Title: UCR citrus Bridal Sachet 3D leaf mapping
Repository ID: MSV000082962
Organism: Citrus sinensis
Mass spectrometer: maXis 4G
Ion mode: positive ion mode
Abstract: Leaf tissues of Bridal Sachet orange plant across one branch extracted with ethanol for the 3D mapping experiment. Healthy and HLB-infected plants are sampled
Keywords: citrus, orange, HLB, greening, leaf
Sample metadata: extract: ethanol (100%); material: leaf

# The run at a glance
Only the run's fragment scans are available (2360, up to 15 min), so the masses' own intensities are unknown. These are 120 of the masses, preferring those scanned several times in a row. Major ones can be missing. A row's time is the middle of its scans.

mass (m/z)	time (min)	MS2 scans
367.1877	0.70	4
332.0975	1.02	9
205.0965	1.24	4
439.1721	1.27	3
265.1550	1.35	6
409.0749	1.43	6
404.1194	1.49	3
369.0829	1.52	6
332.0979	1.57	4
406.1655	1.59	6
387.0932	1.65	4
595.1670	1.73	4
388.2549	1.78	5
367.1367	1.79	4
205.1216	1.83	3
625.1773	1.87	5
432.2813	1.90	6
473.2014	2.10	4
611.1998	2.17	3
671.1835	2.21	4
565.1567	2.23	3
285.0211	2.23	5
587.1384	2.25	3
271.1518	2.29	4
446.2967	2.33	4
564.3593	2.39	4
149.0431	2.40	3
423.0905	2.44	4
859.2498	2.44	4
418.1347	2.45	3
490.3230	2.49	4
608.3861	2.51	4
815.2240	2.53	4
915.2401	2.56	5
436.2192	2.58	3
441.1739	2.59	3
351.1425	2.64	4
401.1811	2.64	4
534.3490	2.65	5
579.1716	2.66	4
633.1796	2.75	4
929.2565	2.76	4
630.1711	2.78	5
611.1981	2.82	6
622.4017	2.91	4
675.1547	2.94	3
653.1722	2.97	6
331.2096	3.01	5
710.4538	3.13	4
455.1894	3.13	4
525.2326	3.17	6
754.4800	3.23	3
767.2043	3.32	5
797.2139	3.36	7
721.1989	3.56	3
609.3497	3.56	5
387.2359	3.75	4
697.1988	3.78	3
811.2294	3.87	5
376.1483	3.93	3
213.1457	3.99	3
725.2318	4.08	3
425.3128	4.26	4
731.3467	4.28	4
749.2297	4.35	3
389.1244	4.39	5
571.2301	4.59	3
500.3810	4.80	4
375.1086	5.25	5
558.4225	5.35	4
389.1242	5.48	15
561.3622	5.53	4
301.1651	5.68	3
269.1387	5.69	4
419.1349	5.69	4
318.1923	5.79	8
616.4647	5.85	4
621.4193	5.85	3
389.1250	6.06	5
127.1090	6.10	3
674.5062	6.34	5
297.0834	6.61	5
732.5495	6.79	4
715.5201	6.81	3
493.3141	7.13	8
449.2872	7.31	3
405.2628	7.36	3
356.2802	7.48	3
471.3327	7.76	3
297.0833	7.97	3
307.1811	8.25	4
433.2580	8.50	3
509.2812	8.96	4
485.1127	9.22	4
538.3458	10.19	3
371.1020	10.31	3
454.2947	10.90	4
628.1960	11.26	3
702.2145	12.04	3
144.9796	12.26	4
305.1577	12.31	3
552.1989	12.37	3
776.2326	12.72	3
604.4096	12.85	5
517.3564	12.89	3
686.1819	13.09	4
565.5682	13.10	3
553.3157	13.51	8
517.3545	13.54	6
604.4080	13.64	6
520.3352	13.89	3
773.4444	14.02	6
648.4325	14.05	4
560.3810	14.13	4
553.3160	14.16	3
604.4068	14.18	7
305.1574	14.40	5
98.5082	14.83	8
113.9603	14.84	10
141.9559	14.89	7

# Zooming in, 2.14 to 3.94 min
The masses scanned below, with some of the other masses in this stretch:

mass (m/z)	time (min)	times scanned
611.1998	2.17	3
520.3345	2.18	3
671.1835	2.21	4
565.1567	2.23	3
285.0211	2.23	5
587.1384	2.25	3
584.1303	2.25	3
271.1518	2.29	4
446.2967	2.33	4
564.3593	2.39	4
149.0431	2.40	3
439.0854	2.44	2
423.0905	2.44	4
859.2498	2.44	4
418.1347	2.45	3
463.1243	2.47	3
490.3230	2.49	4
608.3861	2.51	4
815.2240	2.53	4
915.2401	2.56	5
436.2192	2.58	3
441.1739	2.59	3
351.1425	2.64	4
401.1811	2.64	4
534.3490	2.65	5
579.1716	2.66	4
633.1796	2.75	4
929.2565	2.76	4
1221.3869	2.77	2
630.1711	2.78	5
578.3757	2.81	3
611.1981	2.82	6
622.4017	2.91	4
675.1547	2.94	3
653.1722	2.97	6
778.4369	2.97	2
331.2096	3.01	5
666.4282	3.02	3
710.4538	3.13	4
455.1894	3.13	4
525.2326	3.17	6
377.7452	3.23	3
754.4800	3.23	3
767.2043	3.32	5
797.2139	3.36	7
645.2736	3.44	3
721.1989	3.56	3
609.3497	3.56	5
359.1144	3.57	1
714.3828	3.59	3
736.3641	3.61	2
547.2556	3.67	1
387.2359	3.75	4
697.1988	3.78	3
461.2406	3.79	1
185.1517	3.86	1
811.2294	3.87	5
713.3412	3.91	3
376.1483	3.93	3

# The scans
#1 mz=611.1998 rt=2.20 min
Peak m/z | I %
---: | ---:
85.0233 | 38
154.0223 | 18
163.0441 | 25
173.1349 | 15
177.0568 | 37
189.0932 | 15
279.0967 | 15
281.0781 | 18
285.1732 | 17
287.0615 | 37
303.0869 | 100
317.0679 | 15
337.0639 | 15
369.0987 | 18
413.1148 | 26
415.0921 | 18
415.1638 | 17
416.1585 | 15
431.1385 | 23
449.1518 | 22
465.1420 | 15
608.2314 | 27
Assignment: The ion is C28H35O15+. This scan alone may not settle the call.

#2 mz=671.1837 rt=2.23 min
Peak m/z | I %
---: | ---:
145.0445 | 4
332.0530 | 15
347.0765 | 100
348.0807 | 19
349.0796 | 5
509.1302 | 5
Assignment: Likely formula C29H34O18 ([M+H]+, ion C29H35O18+). Estimated probability 0.98. Class: Flavonoids.
Ranked candidates for C29H34O18 [M+H]+: 8% COc1cc(-c2oc3cc(O)c(OC)c(O)c3c(=O)c2OC2OC(COC3OC(CO)C(O)C(O)C3O)C(O)C(O)C2O)ccc1O; 3% Limocitrin 3-O-sophoroside, COc1cc(-c2oc3c(OC)c(O)cc(O)c3c(=O)c2OC2OC(CO)C(O)C(O)C2OC2OC(CO)C(O)C(O)C2O)ccc1O; 3% COc1cc(-c2oc3c(OC)c(O)cc(O)c3c(=O)c2OC2OC(COC3OC(CO)C(O)C(O)C3O)C(O)C(O)C2O)ccc1O (in silico); 86% other
Peak assignments: 347.0765 C17H15O8+

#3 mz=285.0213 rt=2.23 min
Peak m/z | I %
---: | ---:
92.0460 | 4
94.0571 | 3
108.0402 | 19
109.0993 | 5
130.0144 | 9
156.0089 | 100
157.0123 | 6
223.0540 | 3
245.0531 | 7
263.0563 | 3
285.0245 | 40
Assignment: [M+H]+ of C10H9ClN4O2S; a weak lead is Sulfaclozine, Nc1ccc(S(=O)(=O)Nc2cncc(Cl)n2)cc1 or something close to it. Estimated probability 0.54. Class: Benzene and substituted derivatives. This scan alone may not settle the call.

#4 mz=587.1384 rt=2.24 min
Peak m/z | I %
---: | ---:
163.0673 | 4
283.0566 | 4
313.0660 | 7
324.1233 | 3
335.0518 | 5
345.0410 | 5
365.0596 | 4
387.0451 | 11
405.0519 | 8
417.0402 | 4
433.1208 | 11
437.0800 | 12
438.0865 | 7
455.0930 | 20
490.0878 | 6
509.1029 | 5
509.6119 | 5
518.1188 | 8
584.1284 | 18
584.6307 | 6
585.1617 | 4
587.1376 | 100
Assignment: Best ion formula, uncertain: C26H28NaO14+. Estimated probability 0.65.
Peak assignments: 587.1376 C26H28NaO14+ precursor; 455.0930 C21H20NaO10+; 437.0800 C21H18NaO9+; 433.1208 C23H22NaO7+; 365.0596 C18H14NaO7+

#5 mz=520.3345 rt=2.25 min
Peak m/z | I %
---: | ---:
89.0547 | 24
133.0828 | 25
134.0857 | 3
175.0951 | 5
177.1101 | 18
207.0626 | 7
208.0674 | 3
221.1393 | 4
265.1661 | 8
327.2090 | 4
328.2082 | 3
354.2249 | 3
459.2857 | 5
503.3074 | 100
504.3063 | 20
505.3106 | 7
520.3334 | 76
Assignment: Likely undecaethylene glycol, OCCOCCOCCOCCOCCOCCOCCOCCOCCOCCOCCO (C22H46O12, [M+NH4]+). This scan alone may not settle the call. Estimated probability 0.83.
Ranked candidates for C22H46O12 [M+NH4]+: 83% undecaethylene glycol, OCCOCCOCCOCCOCCOCCOCCOCCOCCOCCOCCO; 17% other
Peak assignments: 520.3334 C22H50NO12+ precursor; 503.3074 C22H47O12+ (NH3 lost); 207.0626 C11H11O4+; 177.1101 C8H17O4+ from *CCOCCOCCOCCO; 175.0951 C8H15O4+

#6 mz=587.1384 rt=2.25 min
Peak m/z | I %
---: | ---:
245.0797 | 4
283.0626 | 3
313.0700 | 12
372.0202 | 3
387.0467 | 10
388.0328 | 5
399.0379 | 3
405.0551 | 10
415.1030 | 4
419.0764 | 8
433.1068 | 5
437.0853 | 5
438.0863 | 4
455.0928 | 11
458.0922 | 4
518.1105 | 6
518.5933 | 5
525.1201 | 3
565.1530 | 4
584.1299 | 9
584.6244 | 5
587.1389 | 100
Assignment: Best ion formula, uncertain: C26H28NaO14+. This scan alone may not settle the call.

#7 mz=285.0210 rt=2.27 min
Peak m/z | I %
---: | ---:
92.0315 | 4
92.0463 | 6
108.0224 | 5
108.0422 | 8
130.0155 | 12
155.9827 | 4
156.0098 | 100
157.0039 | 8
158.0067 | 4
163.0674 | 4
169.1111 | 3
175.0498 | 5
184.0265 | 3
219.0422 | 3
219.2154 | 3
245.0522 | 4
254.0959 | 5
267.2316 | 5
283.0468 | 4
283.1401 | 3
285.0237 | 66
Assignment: Formula candidates: C10H10ClN4O2S+, score 0.44. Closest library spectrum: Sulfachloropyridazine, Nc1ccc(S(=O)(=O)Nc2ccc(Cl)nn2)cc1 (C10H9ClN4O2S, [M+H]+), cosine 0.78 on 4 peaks; too weak to name it.

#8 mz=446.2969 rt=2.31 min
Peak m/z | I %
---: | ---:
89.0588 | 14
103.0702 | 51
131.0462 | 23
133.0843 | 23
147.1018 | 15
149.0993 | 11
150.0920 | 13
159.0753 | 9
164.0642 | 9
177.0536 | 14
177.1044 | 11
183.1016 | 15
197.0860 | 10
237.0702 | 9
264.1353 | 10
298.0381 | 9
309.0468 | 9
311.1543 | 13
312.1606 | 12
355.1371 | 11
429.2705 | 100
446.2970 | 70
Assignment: [M+NH4]+ of C19H40O10; best candidate, uncertain: nonaethylene glycol monomethyl ether, COCCOCCOCCOCCOCCOCCOCCOCCOCCO. Estimated probability 0.70.
Ranked candidates for C19H40O10 [M+NH4]+: 70% nonaethylene glycol monomethyl ether, COCCOCCOCCOCCOCCOCCOCCOCCOCCO; 30% other
Peak assignments: 446.2970 C19H44NO10+ precursor; 429.2705 C19H41O10+ (NH3 lost); 183.1016 C10H15O3+; 177.0536 C10H9O3+; 150.0920 C9H12NO+; 147.1018 C7H15O3+; 133.0843 C6H13O3+; 89.0588 C4H9O2+

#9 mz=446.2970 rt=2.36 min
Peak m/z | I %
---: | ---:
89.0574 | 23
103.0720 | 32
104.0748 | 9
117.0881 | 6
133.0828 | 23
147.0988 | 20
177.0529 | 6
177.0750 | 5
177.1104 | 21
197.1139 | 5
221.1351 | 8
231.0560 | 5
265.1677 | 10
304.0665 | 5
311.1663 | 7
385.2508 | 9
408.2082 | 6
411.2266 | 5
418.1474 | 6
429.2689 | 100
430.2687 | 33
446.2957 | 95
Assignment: Best ion formula, uncertain: C19H44NO10+. This scan alone may not settle the call.

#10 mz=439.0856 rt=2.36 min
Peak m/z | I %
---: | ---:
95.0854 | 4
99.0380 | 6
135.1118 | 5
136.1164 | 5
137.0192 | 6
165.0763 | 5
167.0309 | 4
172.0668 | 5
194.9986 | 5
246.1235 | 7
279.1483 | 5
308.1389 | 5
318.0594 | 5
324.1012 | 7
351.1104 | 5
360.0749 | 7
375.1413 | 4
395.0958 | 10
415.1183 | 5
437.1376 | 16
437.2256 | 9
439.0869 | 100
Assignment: The ion is C17H20NaO12+. This ion alone may not settle the call.

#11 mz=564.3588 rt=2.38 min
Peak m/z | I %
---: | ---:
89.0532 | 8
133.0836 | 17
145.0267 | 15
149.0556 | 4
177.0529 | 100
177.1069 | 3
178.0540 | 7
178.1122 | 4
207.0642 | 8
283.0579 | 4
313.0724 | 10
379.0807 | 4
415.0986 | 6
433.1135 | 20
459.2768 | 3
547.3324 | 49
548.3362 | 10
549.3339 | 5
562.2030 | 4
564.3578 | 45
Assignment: [M+NH4]+ of C24H50O13; best candidate, uncertain: dodecaethylene glycol, OCCOCCOCCOCCOCCOCCOCCOCCOCCOCCOCCOCCO. Estimated probability 0.69. Class: Organooxygen compounds.
Ranked candidates for C24H50O13 [M+NH4]+: 69% dodecaethylene glycol, OCCOCCOCCOCCOCCOCCOCCOCCOCCOCCOCCOCCO; 31% other
Peak assignments: 564.3578 C24H54NO13+ precursor; 547.3324 C24H51O13+ (NH3 lost); 207.0642 C11H11O4+; 177.0529 C10H9O3+; 145.0267 C9H5O2+

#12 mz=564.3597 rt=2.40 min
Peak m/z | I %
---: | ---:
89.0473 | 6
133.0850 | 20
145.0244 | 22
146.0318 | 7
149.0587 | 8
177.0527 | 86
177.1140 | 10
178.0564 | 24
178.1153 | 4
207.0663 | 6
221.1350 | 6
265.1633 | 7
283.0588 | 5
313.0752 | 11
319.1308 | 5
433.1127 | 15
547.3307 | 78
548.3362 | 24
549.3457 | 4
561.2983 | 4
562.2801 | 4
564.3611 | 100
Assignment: [M+NH4]+ of C24H50O13; best candidate, uncertain: dodecaethylene glycol, OCCOCCOCCOCCOCCOCCOCCOCCOCCOCCOCCOCCO. Estimated probability 0.69. Class: Organooxygen compounds.
Ranked candidates for C24H50O13 [M+NH4]+: 69% dodecaethylene glycol, OCCOCCOCCOCCOCCOCCOCCOCCOCCOCCOCCOCCO; 31% other
Peak assignments: 564.3611 C24H54NO13+ precursor; 547.3307 C24H51O13+ (NH3 lost); 265.1633 C12H25O6+; 177.0527 C10H9O3+; 149.0587 C9H9O2+; 133.0850 C6H13O3+

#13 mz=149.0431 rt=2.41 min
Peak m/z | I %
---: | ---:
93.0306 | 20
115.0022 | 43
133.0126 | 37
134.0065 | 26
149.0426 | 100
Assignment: The ion is C4H6N4NaO+. This scan alone may not settle the call. Estimated probability 0.90.

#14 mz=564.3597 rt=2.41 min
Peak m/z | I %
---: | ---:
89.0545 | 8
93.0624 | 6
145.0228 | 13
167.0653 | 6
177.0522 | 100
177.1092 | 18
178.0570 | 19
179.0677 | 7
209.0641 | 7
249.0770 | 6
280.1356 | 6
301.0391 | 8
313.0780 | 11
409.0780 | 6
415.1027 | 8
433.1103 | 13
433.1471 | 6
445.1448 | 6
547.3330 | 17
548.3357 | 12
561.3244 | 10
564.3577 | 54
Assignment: Likely dodecaethylene glycol, OCCOCCOCCOCCOCCOCCOCCOCCOCCOCCOCCOCCO (C24H50O13, [M+NH4]+). This scan alone may not settle the call. Estimated probability 0.78.
Ranked candidates for C24H50O13 [M+NH4]+: 78% dodecaethylene glycol, OCCOCCOCCOCCOCCOCCOCCOCCOCCOCCOCCOCCO; 22% other
Peak assignments: 564.3577 C24H54NO13+ precursor; 547.3330 C24H51O13+ (NH3 lost); 280.1356 C11H22NO7+; 209.0641 C7H13O7+; 177.0522 C10H9O3+

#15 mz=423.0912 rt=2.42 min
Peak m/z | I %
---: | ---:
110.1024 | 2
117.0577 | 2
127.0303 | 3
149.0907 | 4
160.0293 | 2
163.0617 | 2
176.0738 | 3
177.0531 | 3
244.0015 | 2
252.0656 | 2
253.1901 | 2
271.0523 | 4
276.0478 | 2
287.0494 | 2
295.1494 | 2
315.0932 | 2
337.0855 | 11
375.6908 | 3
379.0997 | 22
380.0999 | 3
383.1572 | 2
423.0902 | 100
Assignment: Best ion formula, uncertain: C17H20NaO11+. This scan alone may not settle the call. Estimated probability 0.80.
Peak assignments: 423.0902 C17H20NaO11+ precursor; 379.0997 C16H20NaO9+ (CO2 lost); 337.0855 C14H18NaO8+ (C3H2O3 lost); 287.0494 C13H12NaO6+

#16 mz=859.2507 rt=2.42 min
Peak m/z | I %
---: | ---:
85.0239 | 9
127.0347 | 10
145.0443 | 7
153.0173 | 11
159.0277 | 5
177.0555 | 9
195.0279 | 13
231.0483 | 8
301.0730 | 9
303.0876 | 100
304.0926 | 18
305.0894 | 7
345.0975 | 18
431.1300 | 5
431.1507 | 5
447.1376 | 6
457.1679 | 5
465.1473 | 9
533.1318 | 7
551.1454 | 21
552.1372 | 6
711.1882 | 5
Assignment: Likely formula C37H46O23 ([M+H]+, ion C37H47O23+). Estimated probability 0.87. Class: Flavonoids.
Peak assignments: 551.1454 C18H31O19+; 457.1679 C21H29O11+; 447.1376 C33H19O2+; 345.0975 C18H17O7+; 303.0876 C16H15O6+; 301.0730 C9H17O11+; 231.0483 C9H11O7+; 195.0279 C9H7O5+; 177.0555 C10H9O3+; 159.0277 C6H7O5+; 153.0173 C7H5O4+

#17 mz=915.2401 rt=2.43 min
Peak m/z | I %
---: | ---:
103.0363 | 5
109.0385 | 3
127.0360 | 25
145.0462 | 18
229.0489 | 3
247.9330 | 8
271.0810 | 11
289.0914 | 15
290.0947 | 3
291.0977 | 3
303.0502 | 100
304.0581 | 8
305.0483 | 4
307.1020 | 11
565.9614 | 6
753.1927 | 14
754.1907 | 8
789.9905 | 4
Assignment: Likely formula C39H46O25 ([M+H]+, ion C39H47O25+). Estimated probability 0.86.
Peak assignments: 307.1020 C12H19O9+; 303.0502 C15H11O7+; 289.0914 C12H17O8+; 271.0810 C12H15O7+

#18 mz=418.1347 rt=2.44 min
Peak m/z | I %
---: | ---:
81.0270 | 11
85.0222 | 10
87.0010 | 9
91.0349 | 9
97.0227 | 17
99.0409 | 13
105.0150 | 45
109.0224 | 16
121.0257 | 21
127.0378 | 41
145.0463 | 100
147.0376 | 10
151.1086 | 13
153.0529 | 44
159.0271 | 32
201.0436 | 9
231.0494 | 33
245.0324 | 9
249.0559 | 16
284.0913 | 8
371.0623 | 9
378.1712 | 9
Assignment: Best ion formula, uncertain: C17H24NO11+. This scan alone may not settle the call. Some main peaks are unassigned, so the spectrum may be mixed.

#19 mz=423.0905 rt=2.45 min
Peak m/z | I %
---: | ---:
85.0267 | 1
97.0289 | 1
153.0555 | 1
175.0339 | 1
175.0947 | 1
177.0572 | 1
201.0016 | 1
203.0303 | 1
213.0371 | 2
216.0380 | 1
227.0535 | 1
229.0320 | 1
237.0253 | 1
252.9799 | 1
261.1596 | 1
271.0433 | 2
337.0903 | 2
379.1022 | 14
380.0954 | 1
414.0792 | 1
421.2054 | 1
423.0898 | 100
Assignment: Best ion formula, uncertain: C17H20NaO11+. This scan alone may not settle the call. Estimated probability 0.80.
Peak assignments: 423.0898 C17H20NaO11+ precursor; 379.1022 C16H20NaO9+ (CO2 lost); 237.0253 C7H9O9+; 203.0303 C9H8NaO4+; 175.0947 C8H15O4+; 153.0555 C8H9O3+; 97.0289 C5H5O2+

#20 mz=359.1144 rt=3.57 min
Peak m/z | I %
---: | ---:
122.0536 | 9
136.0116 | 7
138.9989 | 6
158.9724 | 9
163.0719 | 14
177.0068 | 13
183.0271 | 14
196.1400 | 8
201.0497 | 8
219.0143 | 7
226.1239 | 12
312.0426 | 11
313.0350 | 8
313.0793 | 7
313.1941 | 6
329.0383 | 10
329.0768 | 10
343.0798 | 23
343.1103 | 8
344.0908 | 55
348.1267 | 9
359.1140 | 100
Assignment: The ion is C19H19O7+. This scan alone may not settle the call.

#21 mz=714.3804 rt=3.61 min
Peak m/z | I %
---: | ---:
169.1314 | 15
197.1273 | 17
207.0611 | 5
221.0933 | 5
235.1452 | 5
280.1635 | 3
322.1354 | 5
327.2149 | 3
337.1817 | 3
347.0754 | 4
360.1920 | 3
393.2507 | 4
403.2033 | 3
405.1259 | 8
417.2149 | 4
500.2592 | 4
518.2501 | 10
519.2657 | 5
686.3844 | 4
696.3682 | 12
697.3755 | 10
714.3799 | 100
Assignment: Likely formula C35H51N7O9 ([M+H]+, ion C35H52N7O9+). Estimated probability 0.92. Class: Carboxylic acids and derivatives. This scan alone may not settle the call.
Ranked candidates for C35H51N7O9 [M+H]+: 19% CC(C)C1NC(=O)C2CCCN2C(=O)C(C(C)C)NC(=O)C2CCCN2C(=O)C(C(C)O)NC(=O)CNC(=O)C(Cc2ccc(O)cc2)NC1=O (in silico); 81% other
Peak assignments: 714.3799 C35H52N7O9+ precursor; 696.3682 C35H50N7O8+ (H2O lost); 686.3844 C34H52N7O8+ (CO lost); 405.1259 C19H21N2O8+; 280.1635 C14H22N3O3+; 197.1273 C10H17N2O2+

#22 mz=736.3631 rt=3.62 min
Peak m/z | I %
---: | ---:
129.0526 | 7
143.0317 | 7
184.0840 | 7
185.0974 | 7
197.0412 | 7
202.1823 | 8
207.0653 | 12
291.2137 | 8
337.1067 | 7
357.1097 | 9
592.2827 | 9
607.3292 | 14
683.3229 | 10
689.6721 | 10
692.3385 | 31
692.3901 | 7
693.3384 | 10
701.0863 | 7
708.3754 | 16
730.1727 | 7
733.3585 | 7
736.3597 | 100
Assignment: Comes out with scan 21, and together they fit one molecule, C35H51N7O9, as [M+H]+ there and [M+Na]+ here. The ion is then C35H51N7NaO9+.

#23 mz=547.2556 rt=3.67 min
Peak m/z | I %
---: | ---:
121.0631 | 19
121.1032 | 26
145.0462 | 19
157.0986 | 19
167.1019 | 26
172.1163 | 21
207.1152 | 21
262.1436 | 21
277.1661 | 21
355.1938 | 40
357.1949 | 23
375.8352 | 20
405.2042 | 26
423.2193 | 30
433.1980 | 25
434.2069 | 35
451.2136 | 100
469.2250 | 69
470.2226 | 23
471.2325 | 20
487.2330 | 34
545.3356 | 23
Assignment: Best ion formula, uncertain: C29H39O10+. Estimated probability 0.59.
Peak assignments: 487.2330 C27H35O8+ (C2H4O2 lost); 451.2136 C27H31O6+; 433.1980 C27H29O5+; 405.2042 C26H29O4+; 355.1938 C15H31O9+; 277.1661 C13H25O6+; 207.1152 C16H15+; 121.0631 C8H9O+

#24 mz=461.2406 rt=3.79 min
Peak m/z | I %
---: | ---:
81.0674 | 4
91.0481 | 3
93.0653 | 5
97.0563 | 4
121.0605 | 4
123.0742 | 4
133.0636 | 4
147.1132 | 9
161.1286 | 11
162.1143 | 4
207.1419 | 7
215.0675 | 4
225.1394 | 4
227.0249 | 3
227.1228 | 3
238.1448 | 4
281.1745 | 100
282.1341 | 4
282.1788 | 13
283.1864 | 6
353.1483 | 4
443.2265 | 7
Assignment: Neutral losses: C6H12O6 to 281.1745.

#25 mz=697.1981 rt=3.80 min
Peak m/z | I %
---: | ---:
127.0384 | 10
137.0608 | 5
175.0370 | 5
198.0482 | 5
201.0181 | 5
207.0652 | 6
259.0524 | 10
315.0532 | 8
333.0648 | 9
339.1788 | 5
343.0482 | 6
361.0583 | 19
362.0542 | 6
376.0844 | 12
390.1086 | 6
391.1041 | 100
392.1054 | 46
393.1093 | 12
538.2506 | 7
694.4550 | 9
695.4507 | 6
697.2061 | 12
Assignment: Likely formula C31H36O18 ([M+H]+, ion C31H37O18+). Estimated probability 0.78.
Ranked candidates for C31H36O18 [M+H]+: 38% COc1cc(-c2oc3c(OC)c(O)c(OC)c(OC)c3c(=O)c2OC2OC(COC(=O)CC(C)(O)CC(=O)O)C(O)C(O)C2O)ccc1O; 62% other
Peak assignments: 361.0583 C10H17O14+; 343.0482 C10H15O13+; 339.1788 C18H27O6+; 333.0648 C9H17O13+; 315.0532 C9H15O12+; 207.0652 C11H11O4+; 175.0370 C10H7O3+; 137.0608 C8H9O2+; 127.0384 C6H7O3+

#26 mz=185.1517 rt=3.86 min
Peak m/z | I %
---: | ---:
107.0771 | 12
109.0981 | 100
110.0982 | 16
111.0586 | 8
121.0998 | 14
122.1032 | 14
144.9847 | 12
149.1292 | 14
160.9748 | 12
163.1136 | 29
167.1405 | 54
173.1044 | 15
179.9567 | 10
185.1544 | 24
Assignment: The ion is C11H21O2+. This scan alone may not settle the call. Some main peaks are unassigned, so the spectrum may be mixed.

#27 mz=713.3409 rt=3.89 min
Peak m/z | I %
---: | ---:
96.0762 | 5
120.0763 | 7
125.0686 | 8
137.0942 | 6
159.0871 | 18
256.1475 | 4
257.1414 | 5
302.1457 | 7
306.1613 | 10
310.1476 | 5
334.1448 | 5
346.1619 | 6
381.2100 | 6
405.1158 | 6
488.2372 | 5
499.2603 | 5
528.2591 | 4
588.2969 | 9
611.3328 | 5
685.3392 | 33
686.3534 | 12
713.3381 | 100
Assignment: Likely formula C37H44N8O7 ([M+H]+, ion C37H45N8O7+). Estimated probability 0.93. Class: Carboxylic acids and derivatives. This scan alone may not settle the call.
Ranked candidates for C37H44N8O7 [M+H]+: 19% CC1NC(=O)CNC(=O)CNC(=O)C(Cc2ccccc2)NC(=O)C(Cc2c[nH]c3ccccc23)NC(=O)C2CCCN2C(=O)C2CCCN2C1=O (in silico); 81% other
Peak assignments: 713.3381 C37H45N8O7+ precursor; 685.3392 C36H45N8O6+ (CO lost); 306.1613 C19H20N3O+; 302.1457 C11H20N5O5+; 159.0871 C5H11N4O2+; 120.0763 C3H10N3O2+

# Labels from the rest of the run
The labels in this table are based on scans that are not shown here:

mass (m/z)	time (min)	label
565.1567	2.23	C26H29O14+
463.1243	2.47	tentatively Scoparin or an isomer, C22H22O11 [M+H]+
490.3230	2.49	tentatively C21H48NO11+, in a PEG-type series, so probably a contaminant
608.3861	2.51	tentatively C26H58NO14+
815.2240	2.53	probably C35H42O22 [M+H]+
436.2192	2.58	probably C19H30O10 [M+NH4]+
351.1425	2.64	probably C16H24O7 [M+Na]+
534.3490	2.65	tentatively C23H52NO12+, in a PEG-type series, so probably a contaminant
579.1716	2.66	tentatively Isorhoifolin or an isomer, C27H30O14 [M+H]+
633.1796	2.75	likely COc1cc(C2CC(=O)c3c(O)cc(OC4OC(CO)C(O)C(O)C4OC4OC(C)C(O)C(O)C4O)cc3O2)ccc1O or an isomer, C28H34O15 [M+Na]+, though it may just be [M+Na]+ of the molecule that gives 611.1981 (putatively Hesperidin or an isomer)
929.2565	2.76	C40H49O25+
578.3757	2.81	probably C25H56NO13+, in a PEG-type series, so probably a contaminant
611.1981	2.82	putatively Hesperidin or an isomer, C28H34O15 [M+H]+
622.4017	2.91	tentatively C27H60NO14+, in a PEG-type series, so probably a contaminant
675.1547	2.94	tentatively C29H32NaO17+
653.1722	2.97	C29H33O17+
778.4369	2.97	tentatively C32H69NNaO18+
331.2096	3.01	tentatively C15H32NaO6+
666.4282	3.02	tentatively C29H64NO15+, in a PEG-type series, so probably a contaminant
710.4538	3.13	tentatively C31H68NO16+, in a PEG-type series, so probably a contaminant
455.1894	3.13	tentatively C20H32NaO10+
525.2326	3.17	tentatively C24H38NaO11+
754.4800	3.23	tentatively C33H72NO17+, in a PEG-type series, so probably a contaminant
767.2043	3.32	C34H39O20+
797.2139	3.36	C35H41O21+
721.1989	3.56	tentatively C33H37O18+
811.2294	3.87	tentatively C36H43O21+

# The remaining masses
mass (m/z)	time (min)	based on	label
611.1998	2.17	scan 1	probably C28H35O15+
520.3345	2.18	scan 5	likely undecaethylene glycol, C22H46O12 [M+NH4]+, usually a lab contaminant
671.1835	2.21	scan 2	probably C29H34O18 [M+H]+
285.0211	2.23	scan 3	tentatively Sulfaclozine or an isomer, C10H9ClN4O2S [M+H]+, often an added standard
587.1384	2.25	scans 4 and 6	tentatively C26H28NaO14+
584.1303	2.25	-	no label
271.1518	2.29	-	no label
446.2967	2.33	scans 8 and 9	tentatively nonaethylene glycol monomethyl ether, C19H40O10 [M+NH4]+, usually a lab contaminant
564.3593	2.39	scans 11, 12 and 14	likely dodecaethylene glycol, C24H50O13 [M+NH4]+, usually a lab contaminant
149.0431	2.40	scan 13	probably C4H6N4NaO+
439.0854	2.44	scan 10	probably C17H20NaO12+
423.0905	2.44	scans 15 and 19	tentatively C17H20NaO11+
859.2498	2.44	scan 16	probably C37H46O23 [M+H]+
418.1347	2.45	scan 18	tentatively C17H24NO11+ (the spectrum may be mixed)
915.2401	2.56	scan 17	probably C39H46O25 [M+H]+
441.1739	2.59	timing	probably [M+Na]+ of the molecule that gives 436.2192 (C19H30O10)
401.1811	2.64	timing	probably [M+H-H2O]+ of the molecule that gives 436.2192 (C19H30O10)
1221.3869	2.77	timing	probably [2M+H]+ of the molecule that gives 611.1981 (putatively Hesperidin or an isomer)
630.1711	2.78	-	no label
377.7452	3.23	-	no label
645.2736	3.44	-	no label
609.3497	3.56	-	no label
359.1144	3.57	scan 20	probably C19H19O7+
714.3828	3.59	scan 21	probably C35H51N7O9 [M+H]+
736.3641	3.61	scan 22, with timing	probably [M+Na]+ of the molecule that gives 714.3828 (C35H51N7O9)
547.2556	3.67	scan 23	tentatively C29H39O10+
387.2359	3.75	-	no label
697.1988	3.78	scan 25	probably C31H36O18 [M+H]+
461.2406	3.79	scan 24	no label
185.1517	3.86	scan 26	probably C11H21O2+ (the spectrum may be mixed)
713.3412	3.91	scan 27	probably C37H44N8O7 [M+H]+
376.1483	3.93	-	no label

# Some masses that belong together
- At 2.58 min, 3 masses probably come from one molecule, C19H30O10: 436.2192 [M+NH4]+, 441.1739 [M+Na]+ and 401.1811 [M+H-H2O]+.
- At 2.82 min, 2 masses probably come from one molecule, putatively Hesperidin or an isomer (C28H34O15): 611.1981 [M+H]+ and 1221.3869 [2M+H]+.
- At 3.59 min, 2 masses probably come from one molecule, C35H51N7O9: 714.3828 [M+H]+ and 736.3641 [M+Na]+.